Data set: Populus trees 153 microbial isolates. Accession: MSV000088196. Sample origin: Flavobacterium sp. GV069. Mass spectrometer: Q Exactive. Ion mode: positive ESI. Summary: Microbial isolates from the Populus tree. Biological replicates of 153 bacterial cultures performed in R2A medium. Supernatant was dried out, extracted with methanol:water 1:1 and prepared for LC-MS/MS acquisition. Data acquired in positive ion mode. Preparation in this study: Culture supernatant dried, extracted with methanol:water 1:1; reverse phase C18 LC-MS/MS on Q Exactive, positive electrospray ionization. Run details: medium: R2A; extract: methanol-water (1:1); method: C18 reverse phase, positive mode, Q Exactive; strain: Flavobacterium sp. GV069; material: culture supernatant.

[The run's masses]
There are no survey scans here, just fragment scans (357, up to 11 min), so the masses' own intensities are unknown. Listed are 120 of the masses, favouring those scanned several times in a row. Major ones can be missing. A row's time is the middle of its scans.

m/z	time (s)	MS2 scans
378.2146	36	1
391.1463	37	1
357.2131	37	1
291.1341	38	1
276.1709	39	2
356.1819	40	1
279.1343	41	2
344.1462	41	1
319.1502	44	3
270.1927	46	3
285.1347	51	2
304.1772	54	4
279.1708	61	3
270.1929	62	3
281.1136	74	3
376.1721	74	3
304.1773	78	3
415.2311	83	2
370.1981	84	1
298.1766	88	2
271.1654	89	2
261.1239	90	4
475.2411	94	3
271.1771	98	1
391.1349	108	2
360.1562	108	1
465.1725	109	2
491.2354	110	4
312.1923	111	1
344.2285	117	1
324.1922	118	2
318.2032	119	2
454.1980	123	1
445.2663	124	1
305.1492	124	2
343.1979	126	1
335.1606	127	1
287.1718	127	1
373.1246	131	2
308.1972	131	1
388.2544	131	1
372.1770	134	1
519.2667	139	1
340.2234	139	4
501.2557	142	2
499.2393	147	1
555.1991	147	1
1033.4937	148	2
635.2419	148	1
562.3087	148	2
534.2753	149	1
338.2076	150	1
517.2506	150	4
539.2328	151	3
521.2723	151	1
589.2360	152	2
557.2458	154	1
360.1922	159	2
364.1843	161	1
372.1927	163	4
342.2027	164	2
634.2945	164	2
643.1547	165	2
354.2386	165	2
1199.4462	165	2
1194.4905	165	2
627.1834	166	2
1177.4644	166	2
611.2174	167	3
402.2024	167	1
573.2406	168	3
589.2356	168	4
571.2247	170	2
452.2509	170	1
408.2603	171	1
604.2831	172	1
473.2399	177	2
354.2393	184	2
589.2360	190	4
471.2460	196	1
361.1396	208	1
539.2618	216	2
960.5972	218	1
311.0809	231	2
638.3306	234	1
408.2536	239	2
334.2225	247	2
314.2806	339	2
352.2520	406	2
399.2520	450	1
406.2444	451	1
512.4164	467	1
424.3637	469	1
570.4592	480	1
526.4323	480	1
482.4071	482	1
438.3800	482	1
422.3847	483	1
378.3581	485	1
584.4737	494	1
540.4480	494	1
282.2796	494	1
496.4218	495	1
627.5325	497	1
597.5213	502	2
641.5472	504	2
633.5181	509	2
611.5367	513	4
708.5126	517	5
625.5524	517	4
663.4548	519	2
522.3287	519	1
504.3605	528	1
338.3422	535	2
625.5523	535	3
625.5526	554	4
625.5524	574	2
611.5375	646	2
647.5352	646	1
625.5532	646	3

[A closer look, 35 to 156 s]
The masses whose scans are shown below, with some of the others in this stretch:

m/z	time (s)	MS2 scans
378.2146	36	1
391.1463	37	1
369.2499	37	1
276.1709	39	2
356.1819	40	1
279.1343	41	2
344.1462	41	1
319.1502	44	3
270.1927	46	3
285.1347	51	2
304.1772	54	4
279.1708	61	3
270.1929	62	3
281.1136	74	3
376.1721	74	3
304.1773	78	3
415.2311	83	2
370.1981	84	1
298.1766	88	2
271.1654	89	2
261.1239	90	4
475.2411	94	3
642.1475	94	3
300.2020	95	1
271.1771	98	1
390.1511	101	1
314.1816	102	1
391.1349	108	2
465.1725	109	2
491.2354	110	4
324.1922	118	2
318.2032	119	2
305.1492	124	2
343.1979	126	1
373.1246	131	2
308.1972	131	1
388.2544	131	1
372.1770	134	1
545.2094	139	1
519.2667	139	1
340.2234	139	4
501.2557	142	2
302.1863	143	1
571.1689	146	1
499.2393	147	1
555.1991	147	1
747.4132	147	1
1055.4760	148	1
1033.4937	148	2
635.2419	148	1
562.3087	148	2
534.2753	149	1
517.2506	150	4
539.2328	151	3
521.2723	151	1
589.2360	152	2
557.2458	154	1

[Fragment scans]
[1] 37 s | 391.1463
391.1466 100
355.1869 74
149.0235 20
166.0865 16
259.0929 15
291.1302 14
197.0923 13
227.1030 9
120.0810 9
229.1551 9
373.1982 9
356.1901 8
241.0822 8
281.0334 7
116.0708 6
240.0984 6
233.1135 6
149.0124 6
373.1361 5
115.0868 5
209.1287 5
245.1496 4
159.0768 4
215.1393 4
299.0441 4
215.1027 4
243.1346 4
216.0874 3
Low-mass fragments fit 159.0768 C6H11N2O3+, 120.0810 C8H10N+, 116.0708 C5H10NO2+, 115.0868 C5H11N2O+. No confident formula. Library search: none.

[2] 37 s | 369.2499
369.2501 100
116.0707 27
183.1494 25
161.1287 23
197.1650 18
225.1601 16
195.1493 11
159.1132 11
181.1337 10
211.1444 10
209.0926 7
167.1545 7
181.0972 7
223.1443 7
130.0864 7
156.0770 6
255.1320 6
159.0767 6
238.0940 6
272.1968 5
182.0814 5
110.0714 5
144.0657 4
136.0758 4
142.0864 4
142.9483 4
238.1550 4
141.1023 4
C18H33N4O4+; most likely C18H32N4O4 as [M+H]+. No structure assigned.
Assigned peaks: 110.0714 C5H8N3+ | 116.0707 C5H10NO2+ | 130.0864 C6H12NO2+ | 136.0758 C8H10NO+ | 141.1023 C7H13N2O+ | 142.0864 C7H12NO2+ | 144.0657 C6H10NO3+ | 156.0770 C6H10N3O2+ | 159.0767 C6H11N2O3+ | 159.1132 C7H15N2O2+ | 161.1287 C7H17N2O2+ | 167.1545 C10H19N2+ | 181.0972 C9H13N2O2+ | 181.1337 C10H17N2O+ | 182.0814 C9H12NO3+ | 183.1494 C10H19N2O+ | 195.1493 C11H19N2O+ | 197.1650 C11H21N2O+ | 209.0926 C10H13N2O3+ | 211.1444 C11H19N2O2+ | 223.1443 C12H19N2O2+ | 225.1601 C12H21N2O2+ | 238.1550 C12H20N3O2+ | 272.1968 C13H26N3O3+ (C5H7NO lost) | 369.2501 C18H33N4O4+ precursor

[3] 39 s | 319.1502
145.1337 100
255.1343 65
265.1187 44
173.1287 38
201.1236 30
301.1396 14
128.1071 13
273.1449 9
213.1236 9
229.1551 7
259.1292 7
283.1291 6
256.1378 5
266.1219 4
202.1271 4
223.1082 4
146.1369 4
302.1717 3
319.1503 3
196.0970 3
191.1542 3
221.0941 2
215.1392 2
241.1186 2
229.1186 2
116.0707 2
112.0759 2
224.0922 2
C13H23N2O7+; most likely C13H22N2O7 as [M+H]+. No structure assigned.
Assigned peaks: 128.1071 C7H14NO+ | 145.1337 C7H17N2O+ | 173.1287 C8H17N2O2+ | 201.1236 C9H17N2O3+ | 213.1236 C10H17N2O3+ | 223.1082 C11H15N2O3+ | 229.1551 C11H21N2O3+ (C2H2O4 lost) | 255.1343 C12H19N2O4+ (CH2O2 + H2O lost) | 259.1292 C11H19N2O5+ (C2H4O2 lost) | 265.1187 C13H17N2O4+ (3 H2O lost) | 273.1449 C12H21N2O5+ (CH2O2 lost) | 283.1291 C13H19N2O5+ (2 H2O lost) | 301.1396 C13H21N2O6+ (H2O lost) | 319.1503 C13H23N2O7+ precursor

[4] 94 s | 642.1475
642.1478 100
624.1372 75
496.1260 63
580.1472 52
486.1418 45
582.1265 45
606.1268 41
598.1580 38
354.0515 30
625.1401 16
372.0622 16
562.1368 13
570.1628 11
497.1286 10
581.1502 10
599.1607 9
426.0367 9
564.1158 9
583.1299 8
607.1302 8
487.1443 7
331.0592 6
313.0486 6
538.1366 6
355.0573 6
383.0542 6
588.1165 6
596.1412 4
The ion is best explained as C24H30F2NO17+.
Assigned peaks: 331.0592 C20H11O5+ | 354.0515 C7H16NO15+ | 538.1366 C21H26F2NO13+ | 562.1368 C23H26F2NO13+ (CH4O4 lost) | 564.1158 C22H24F2NO14+ (C2H6O3 lost) | 570.1628 C22H30F2NO14+ (C2O3 lost) | 580.1472 C23H28F2NO14+ (CH2O3 lost) | 582.1265 C22H26F2NO15+ (C2H4O2 lost) | 588.1165 C24H24F2NO14+ (3 H2O lost) | 596.1412 C23H28F2NO15+ (CH2O2 lost) | 598.1580 C23H30F2NO15+ (CO2 lost) | 606.1268 C24H26F2NO15+ (2 H2O lost) | 624.1372 C24H28F2NO16+ (H2O lost) | 642.1478 C24H30F2NO17+ precursor

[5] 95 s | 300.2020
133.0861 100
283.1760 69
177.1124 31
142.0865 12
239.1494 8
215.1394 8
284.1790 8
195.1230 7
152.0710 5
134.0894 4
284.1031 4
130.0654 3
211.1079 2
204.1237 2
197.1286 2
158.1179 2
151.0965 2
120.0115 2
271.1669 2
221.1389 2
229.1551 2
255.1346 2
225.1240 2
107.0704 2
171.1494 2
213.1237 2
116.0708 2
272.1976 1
Hexaethylene glycol, OCCOCCOCCOCCOCCOCCO; C12H26O7, [M+NH4]+. No standard was run. Likely class: Organooxygen compounds.
Structure candidates for C12H26O7 [M+NH4]+, most likely first: Hexaethylene glycol, OCCOCCOCCOCCOCCOCCO 0.95 | something else 0.05
Assigned peaks: 133.0861 C6H13O3+ (*CCOCCOCCO) | 152.0710 C8H10NO2+ | 195.1230 C8H19O5+ (*OCCOCCOCCOCCO) | 239.1494 C10H23O6+ (*OCCOCCOCCOCCOCCO) | 283.1760 C12H27O7+ (NH3 lost)

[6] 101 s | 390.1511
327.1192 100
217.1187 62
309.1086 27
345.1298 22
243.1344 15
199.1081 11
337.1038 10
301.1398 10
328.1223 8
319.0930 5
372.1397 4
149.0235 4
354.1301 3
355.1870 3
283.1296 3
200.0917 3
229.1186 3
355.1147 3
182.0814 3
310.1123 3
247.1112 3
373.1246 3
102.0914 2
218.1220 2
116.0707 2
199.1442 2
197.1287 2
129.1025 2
C15H24N3O9+; most likely C15H23N3O9 as [M+H]+. No structure assigned.
Assigned peaks: 199.1081 C9H15N2O3+ | 217.1187 C9H17N2O4+ | 243.1344 C11H19N2O4+ | 301.1398 C13H21N2O6+ (C2H3NO3 lost) | 309.1086 C14H17N2O6+ | 319.0930 C15H15N2O6+ | 327.1192 C14H19N2O7+ (CH5NO2 lost) | 337.1038 C15H17N2O7+ (2 H2O + NH3 lost) | 345.1298 C14H21N2O8+ (CH3NO lost) | 372.1397 C15H22N3O8+ (H2O lost)

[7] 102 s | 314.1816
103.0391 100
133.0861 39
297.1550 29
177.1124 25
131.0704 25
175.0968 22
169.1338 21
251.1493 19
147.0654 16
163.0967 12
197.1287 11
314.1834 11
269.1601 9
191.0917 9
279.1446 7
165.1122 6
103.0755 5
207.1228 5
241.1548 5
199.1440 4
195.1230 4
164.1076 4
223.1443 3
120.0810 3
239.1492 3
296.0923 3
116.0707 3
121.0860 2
C12H28NO8+; most likely C12H24O8 as [M+NH4]+. No structure assigned.
Assigned peaks: 103.0391 C4H7O3+ | 103.0755 C5H11O2+ | 131.0704 C6H11O3+ | 133.0861 C6H13O3+ | 147.0654 C6H11O4+ | 163.0967 C7H15O4+ | 165.1122 C7H17O4+ | 177.1124 C8H17O4+ | 195.1230 C8H19O5+ | 207.1228 C9H19O5+ | 251.1493 C11H23O6+ (CH5NO2 lost) | 269.1601 C11H25O7+ (CH3NO lost) | 279.1446 C12H23O7+ (H2O + NH3 lost) | 297.1550 C12H25O8+ (NH3 lost) | 314.1834 C12H28NO8+ precursor

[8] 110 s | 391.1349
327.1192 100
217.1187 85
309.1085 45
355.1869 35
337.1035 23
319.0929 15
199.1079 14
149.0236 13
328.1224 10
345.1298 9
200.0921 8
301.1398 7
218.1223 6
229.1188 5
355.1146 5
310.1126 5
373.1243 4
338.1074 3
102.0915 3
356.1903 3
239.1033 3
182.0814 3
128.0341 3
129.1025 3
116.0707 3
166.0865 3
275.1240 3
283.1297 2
C15H23N2O10+; most likely C15H22N2O10 as [M+H]+. No structure assigned. Likely class: Carboxylic acids and derivatives.
Assigned peaks: 149.0236 C8H5O3+ | 199.1079 C9H15N2O3+ | 200.0921 C9H14NO4+ | 217.1187 C9H17N2O4+ | 229.1188 C10H17N2O4+ | 301.1398 C13H21N2O6+ (C2H2O4 lost) | 309.1085 C14H17N2O6+ | 319.0929 C15H15N2O6+ | 327.1192 C14H19N2O7+ (CH2O2 + H2O lost) | 337.1035 C15H17N2O7+ (3 H2O lost) | 345.1298 C14H21N2O8+ (CH2O2 lost) | 355.1146 C15H19N2O8+ (2 H2O lost)

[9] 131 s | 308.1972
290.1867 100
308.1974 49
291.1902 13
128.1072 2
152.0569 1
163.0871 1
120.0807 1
C16H26N3O3+; most likely C16H25N3O3 as [M+H]+. No structure assigned.
Assigned peaks: 290.1867 C16H24N3O2+ (H2O lost) | 308.1974 C16H26N3O3+ precursor

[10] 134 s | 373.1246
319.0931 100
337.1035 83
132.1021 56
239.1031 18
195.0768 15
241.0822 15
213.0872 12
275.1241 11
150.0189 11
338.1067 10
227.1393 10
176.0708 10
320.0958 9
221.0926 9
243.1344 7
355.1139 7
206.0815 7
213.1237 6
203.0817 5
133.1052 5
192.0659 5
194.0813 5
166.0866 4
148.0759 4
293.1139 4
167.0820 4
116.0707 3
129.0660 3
C15H21N2O9+; most likely C15H20N2O9 as [M+H]+. No structure assigned.
Assigned peaks: 132.1021 C6H14NO2+ | 150.0189 C7H4NO3+ | 176.0708 C10H10NO2+ | 192.0659 C10H10NO3+ | 194.0813 C10H12NO3+ | 195.0768 C9H11N2O3+ | 203.0817 C11H11N2O2+ | 206.0815 C11H12NO3+ | 213.0872 C9H13N2O4+ | 213.1237 C10H17N2O3+ | 221.0926 C11H13N2O3+ | 227.1393 C11H19N2O3+ | 239.1031 C11H15N2O4+ | 241.0822 C10H13N2O5+ | 243.1344 C11H19N2O4+ | 275.1241 C11H19N2O6+ (C4H2O3 lost) | 319.0931 C15H15N2O6+ (3 H2O lost) | 337.1035 C15H17N2O7+ (2 H2O lost) | 355.1139 C15H19N2O8+ (H2O lost)

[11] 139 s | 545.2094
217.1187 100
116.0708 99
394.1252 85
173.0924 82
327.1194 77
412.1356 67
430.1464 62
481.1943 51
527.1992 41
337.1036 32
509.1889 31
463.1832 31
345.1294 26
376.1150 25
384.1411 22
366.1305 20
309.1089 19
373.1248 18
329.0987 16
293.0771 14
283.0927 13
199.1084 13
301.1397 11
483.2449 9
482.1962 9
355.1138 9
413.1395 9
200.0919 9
C22H33N4O12+; most likely C22H32N4O12 as [M+H]+. No structure assigned.
Assigned peaks: 116.0708 C5H10NO2+ | 173.0924 C7H13N2O3+ | 199.1084 C9H15N2O3+ | 200.0919 C9H14NO4+ | 217.1187 C9H17N2O4+ | 283.0927 C12H15N2O6+ | 293.0771 C13H13N2O6+ | 301.1397 C13H21N2O6+ | 309.1089 C14H17N2O6+ | 327.1194 C14H19N2O7+ | 329.0987 C13H17N2O8+ | 337.1036 C15H17N2O7+ | 345.1294 C14H21N2O8+ | 355.1138 C15H19N2O8+ | 366.1305 C16H20N3O7+ | 373.1248 C15H21N2O9+ | 376.1150 C19H20O8+• | 384.1411 C16H22N3O8+ | 394.1252 C17H20N3O8+ | 412.1356 C17H22N3O9+ | 430.1464 C17H24N3O10+ | 481.1943 C21H29N4O9+ (CH2O2 + H2O lost) | 509.1889 C22H29N4O10+ (2 H2O lost) | 527.1992 C22H31N4O11+ (H2O lost)

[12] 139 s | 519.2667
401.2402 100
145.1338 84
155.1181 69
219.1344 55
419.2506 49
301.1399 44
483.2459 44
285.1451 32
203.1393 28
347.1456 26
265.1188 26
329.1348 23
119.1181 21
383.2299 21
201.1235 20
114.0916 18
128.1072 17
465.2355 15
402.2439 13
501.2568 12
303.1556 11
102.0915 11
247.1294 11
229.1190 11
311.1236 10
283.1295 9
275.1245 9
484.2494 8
C22H39N4O10+; most likely C22H38N4O10 as [M+H]+. No structure assigned. Likely class: Fatty Acyls.
Assigned peaks: 102.0915 C5H12NO+ | 114.0916 C6H12NO+ | 119.1181 C5H15N2O+ | 128.1072 C7H14NO+ | 145.1338 C7H17N2O+ | 155.1181 C8H15N2O+ | 201.1235 C9H17N2O3+ | 203.1393 C9H19N2O3+ | 219.1344 C9H19N2O4+ | 229.1190 C10H17N2O4+ | 247.1294 C10H19N2O5+ | 265.1188 C13H17N2O4+ | 275.1245 C11H19N2O6+ | 283.1295 C13H19N2O5+ | 285.1451 C13H21N2O5+ | 301.1399 C13H21N2O6+ | 303.1556 C13H23N2O6+ | 311.1236 C14H19N2O6+ | 329.1348 C14H21N2O7+ | 347.1456 C14H23N2O8+ | 383.2299 C18H31N4O5+ | 401.2402 C18H33N4O6+ | 419.2506 C18H35N4O7+ | 465.2355 C22H33N4O7+ (3 H2O lost) | 483.2459 C22H35N4O8+ (2 H2O lost) | 501.2568 C22H37N4O9+ (H2O lost)

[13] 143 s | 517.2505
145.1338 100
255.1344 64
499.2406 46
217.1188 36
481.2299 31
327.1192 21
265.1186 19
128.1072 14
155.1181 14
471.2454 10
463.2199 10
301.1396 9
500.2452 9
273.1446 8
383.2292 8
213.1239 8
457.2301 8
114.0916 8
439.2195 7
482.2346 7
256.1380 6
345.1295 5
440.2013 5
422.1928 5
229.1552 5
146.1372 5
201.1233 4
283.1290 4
C22H37N4O10+; most likely C22H36N4O10 as [M+H]+. No structure assigned.
Assigned peaks: 114.0916 C6H12NO+ | 128.1072 C7H14NO+ | 145.1338 C7H17N2O+ | 155.1181 C8H15N2O+ | 201.1233 C9H17N2O3+ | 213.1239 C10H17N2O3+ | 217.1188 C9H17N2O4+ | 229.1552 C11H21N2O3+ | 255.1344 C12H19N2O4+ | 265.1186 C13H17N2O4+ | 273.1446 C12H21N2O5+ | 283.1290 C13H19N2O5+ | 301.1396 C13H21N2O6+ | 327.1192 C14H19N2O7+ | 345.1295 C14H21N2O8+ | 422.1928 C20H28N3O7+ | 439.2195 C20H31N4O7+ (C2H6O3 lost) | 457.2301 C20H33N4O8+ (C2H4O2 lost) | 463.2199 C22H31N4O7+ (3 H2O lost) | 471.2454 C21H35N4O8+ (CH2O2 lost) | 481.2299 C22H33N4O8+ (2 H2O lost) | 499.2406 C22H35N4O9+ (H2O lost)

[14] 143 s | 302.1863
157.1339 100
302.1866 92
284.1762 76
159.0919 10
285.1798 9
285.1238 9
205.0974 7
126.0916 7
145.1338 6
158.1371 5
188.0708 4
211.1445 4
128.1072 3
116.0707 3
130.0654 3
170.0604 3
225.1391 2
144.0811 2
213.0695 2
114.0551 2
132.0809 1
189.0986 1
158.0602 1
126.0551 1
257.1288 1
Ion formula probably C17H24N3O2+.
Assigned peaks: 126.0916 C7H12NO+ | 145.1338 C7H17N2O+ | 157.1339 C8H17N2O+ | 159.0919 C10H11N2+ | 188.0708 C11H10NO2+ | 205.0974 C11H13N2O2+ (C6H11N lost) | 284.1762 C17H22N3O+ (H2O lost) | 302.1866 C17H24N3O2+ precursor

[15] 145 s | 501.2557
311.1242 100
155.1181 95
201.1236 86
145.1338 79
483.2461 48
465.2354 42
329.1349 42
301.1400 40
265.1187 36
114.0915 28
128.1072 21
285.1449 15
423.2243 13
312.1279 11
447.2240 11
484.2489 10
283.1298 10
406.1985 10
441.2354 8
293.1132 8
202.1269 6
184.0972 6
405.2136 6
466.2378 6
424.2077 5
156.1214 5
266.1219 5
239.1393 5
Appears at about the same time as scan 12, and together they fit one molecule, C22H38N4O10, as [M+H]+ there and [M+H-H2O]+ here. So this ion is probably C22H37N4O9+.
Assigned peaks: 114.0915 C6H12NO+ | 128.1072 C7H14NO+ | 145.1338 C7H17N2O+ | 155.1181 C8H15N2O+ | 184.0972 C9H14NO3+ | 201.1236 C9H17N2O3+ | 239.1393 C12H19N2O3+ | 265.1187 C13H17N2O4+ | 283.1298 C13H19N2O5+ | 285.1449 C13H21N2O5+ | 293.1132 C14H17N2O5+ | 301.1400 C13H21N2O6+ | 311.1242 C14H19N2O6+ | 329.1349 C14H21N2O7+ | 406.1985 C20H28N3O6+ | 423.2243 C20H31N4O6+ (C2H6O3 lost) | 424.2077 C20H30N3O7+ (C2H7NO2 lost) | 441.2354 C20H33N4O7+ (C2H4O2 lost) | 447.2240 C22H31N4O6+ (3 H2O lost) | 465.2354 C22H33N4O7+ (2 H2O lost) | 483.2461 C22H35N4O8+ (H2O lost)

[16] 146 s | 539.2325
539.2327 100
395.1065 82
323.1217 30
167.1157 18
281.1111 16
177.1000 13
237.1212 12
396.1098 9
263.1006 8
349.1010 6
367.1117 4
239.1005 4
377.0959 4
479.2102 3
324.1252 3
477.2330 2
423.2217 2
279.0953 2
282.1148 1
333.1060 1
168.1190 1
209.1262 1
Comes out with scan 13, and the two masses fit one molecule, C22H36N4O10, as [M+H]+ there and [M+Na]+ here. So this ion is probably C22H36N4NaO10+.
Structure candidates for C22H36N4O10 [M+Na]+, most likely first: CC(=O)NCCCCCNC(=O)C(O)(CC(=O)O)CC(=O)NCCCCCN(O)C(=O)C=CC(=O)O (in silico) 0.12 | something else 0.88
Assigned peaks: 167.1157 C7H16N2NaO+ | 177.1000 C8H14N2NaO+ | 237.1212 C10H18N2NaO3+ | 239.1005 C9H16N2NaO4+ | 263.1006 C11H16N2NaO4+ | 281.1111 C11H18N2NaO5+ | 323.1217 C13H20N2NaO6+ | 349.1010 C14H18N2NaO7+ | 367.1117 C14H20N2NaO8+ | 377.0959 C15H18N2NaO8+ | 395.1065 C15H20N2NaO9+ | 539.2327 C22H36N4NaO10+ precursor

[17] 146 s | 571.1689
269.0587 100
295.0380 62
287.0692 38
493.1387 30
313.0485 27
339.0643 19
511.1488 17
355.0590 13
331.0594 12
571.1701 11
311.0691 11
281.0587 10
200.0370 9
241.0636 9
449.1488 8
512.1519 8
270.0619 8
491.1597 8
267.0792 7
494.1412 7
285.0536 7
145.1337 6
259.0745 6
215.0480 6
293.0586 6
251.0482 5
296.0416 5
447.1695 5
Formula C24H23FN8O8 ([M+H]+), rings plus double bonds: 17. No structure assigned.
Assigned peaks: 215.0480 C9H4FN6+ | 313.0485 C13H6FN6O3+ | 493.1387 C22H18FN8O5+ (C2H6O3 lost) | 511.1488 C22H20FN8O6+ (C2H4O2 lost) | 571.1701 C24H24FN8O8+ precursor

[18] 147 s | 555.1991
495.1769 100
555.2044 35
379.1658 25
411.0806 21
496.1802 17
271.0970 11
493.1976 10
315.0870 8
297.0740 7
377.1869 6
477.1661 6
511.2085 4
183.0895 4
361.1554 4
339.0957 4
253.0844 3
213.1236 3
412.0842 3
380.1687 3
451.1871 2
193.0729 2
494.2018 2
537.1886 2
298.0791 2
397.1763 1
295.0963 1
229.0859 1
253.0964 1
Neutral losses: C2H4O2 to 495.1769, C6H8O6 to 379.1658. No confident formula. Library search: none.

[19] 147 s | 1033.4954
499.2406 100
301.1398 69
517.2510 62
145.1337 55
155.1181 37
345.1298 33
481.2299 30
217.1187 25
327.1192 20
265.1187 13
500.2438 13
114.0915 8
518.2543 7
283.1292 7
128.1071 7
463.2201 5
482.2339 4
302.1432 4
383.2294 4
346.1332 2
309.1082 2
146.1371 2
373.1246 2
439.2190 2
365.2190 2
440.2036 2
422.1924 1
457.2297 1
Elutes with scan 13, and together they fit one molecule, C22H36N4O10, as [M+H]+ there and [2M+H]+ here. The ion is then C44H73N8O20+.
Assigned peaks: 114.0915 C6H12NO+ | 128.1071 C7H14NO+ | 145.1337 C7H17N2O+ | 155.1181 C8H15N2O+ | 217.1187 C9H17N2O4+ | 265.1187 C13H17N2O4+ | 283.1292 C13H19N2O5+

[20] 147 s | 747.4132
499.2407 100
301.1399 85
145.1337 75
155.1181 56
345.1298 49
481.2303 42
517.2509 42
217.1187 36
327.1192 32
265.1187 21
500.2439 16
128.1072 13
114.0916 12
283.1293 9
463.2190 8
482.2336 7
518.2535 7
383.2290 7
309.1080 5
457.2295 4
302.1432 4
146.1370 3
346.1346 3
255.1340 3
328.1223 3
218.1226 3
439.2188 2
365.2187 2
Low-mass fragments fit 155.1181 C8H15N2O+, 145.1337 C7H17N2O+, 128.1072 C7H14NO+, 114.0916 C6H12NO+. Tentative formulas, best first: C33H59N6O13+, score 0.19. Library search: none.

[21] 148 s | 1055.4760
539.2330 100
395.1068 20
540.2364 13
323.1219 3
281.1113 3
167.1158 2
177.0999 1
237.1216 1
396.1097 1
Comes out with scan 13, and together they fit one molecule, C22H36N4O10, as [M+H]+ there and [2M+Na]+ here. So this ion is probably C44H72N8NaO20+.

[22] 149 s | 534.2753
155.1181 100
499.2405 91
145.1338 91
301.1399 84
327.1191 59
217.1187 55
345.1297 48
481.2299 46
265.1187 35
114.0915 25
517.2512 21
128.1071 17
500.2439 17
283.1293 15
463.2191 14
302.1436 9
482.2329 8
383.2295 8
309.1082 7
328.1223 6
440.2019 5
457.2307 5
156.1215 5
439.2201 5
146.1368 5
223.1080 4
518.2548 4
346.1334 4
Elutes with scan 13, and the two masses fit one molecule, C22H36N4O10, as [M+H]+ there and [M+NH4]+ here. From this scan alone: Low-mass fragments fit 155.1181 C8H15N2O+, 145.1338 C7H17N2O+, 128.1071 C7H14NO+, 114.0915 C6H12NO+. Tentative formulas, best first: C22H40N5O10+, score 0.28. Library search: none.

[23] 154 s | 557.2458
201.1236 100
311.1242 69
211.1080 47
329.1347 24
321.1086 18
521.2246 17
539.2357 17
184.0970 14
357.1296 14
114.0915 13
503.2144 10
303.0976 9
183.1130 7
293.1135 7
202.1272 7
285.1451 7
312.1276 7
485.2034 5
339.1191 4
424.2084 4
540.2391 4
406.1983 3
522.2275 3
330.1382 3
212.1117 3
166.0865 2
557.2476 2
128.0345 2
Neutral losses: H2O to 539.2357, 2 H2O to 521.2246, 3 H2O to 503.2144. Tentative formulas, best first: C24H37N4O11+, score 0.56. Top candidate: [M+H]+ of C24H36N4O11. Under C24H37N4O11+: fragment formulas: 539.2357 C24H35N4O10+, 521.2246 C24H33N4O9+, 503.2144 C24H31N4O8+, 357.1296 C15H21N2O8+, 339.1191 C15H19N2O7+, 329.1347 C14H21N2O7+, 321.1086 C15H17N2O6+, 311.1242 C14H19N2O6+, 303.0976 C15H15N2O5+, 293.1135 C14H17N2O5+, 285.1451 C13H21N2O5+, 211.1080 C10H15N2O3+, 201.1236 C9H17N2O3+, 184.0970 C9H14NO3+, 183.1130 C9H15N2O2+, 114.0915 C6H12NO+. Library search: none.

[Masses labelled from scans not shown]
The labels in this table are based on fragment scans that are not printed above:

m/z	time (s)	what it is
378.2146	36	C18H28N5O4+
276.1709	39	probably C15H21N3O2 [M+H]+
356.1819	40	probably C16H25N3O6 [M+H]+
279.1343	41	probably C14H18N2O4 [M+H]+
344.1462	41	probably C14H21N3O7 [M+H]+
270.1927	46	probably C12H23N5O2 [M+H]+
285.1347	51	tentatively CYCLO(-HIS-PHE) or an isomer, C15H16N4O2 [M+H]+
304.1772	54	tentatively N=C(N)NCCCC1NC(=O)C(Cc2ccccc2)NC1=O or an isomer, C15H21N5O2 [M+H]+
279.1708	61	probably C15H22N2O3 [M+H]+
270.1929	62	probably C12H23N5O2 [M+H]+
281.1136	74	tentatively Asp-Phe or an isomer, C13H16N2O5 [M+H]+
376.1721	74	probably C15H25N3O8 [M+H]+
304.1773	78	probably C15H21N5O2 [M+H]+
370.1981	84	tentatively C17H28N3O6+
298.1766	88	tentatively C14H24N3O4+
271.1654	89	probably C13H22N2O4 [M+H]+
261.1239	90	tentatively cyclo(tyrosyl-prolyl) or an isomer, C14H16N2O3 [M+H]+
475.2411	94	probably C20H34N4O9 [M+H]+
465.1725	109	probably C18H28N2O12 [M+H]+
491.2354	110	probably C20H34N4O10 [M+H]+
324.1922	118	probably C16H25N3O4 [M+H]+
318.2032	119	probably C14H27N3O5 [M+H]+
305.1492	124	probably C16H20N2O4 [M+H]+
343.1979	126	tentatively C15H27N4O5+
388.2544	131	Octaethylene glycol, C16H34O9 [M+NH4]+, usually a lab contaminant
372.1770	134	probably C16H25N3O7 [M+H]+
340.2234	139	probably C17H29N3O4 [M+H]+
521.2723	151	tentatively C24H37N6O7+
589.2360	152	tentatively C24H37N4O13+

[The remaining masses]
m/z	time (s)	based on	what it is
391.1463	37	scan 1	no label
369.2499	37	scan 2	probably C18H32N4O4 [M+H]+
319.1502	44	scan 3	probably C13H22N2O7 [M+H]+
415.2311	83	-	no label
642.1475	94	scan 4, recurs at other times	C24H30F2NO17+ (perhaps background, or a peak's tail)
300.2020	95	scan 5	Hexaethylene glycol, C12H26O7 [M+NH4]+, usually a lab contaminant
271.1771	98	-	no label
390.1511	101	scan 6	probably C15H23N3O9 [M+H]+
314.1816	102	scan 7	probably C12H24O8 [M+NH4]+
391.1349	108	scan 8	probably C15H22N2O10 [M+H]+
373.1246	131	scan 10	probably C15H20N2O9 [M+H]+
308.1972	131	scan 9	probably C16H25N3O3 [M+H]+
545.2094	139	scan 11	probably C22H32N4O12 [M+H]+
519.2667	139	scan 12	probably C22H38N4O10 [M+H]+
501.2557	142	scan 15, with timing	probably [M+H-H2O]+ of the molecule that gives 519.2667 (C22H38N4O10)
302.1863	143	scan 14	tentatively C17H24N3O2+
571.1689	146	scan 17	probably C24H23FN8O8 [M+H]+
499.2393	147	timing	probably [M+H-H2O]+ of the molecule that gives 517.2506 (C22H36N4O10)
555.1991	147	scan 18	no label
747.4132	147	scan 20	no label
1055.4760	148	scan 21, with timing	probably [2M+Na]+ of the molecule that gives 517.2506 (C22H36N4O10)
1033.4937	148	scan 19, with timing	probably [2M+H]+ of the molecule that gives 517.2506 (C22H36N4O10)
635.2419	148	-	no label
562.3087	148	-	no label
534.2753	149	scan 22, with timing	probably [M+NH4]+ of the molecule that gives 517.2506 (C22H36N4O10)
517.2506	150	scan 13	probably C22H36N4O10 [M+H]+
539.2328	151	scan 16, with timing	probably [M+Na]+ of the molecule that gives 517.2506 (C22H36N4O10)
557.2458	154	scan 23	no label

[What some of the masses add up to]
- At 139 s, 2 masses probably come from one molecule, C22H38N4O10: 519.2667 [M+H]+ and 501.2557 [M+H-H2O]+.
- At 150 s, 6 masses probably come from one molecule, C22H36N4O10: 517.2506 [M+H]+, 539.2328 [M+Na]+, 534.2753 [M+NH4]+, 499.2393 [M+H-H2O]+, 1033.4937 [2M+H]+ and 1055.4760 [2M+Na]+.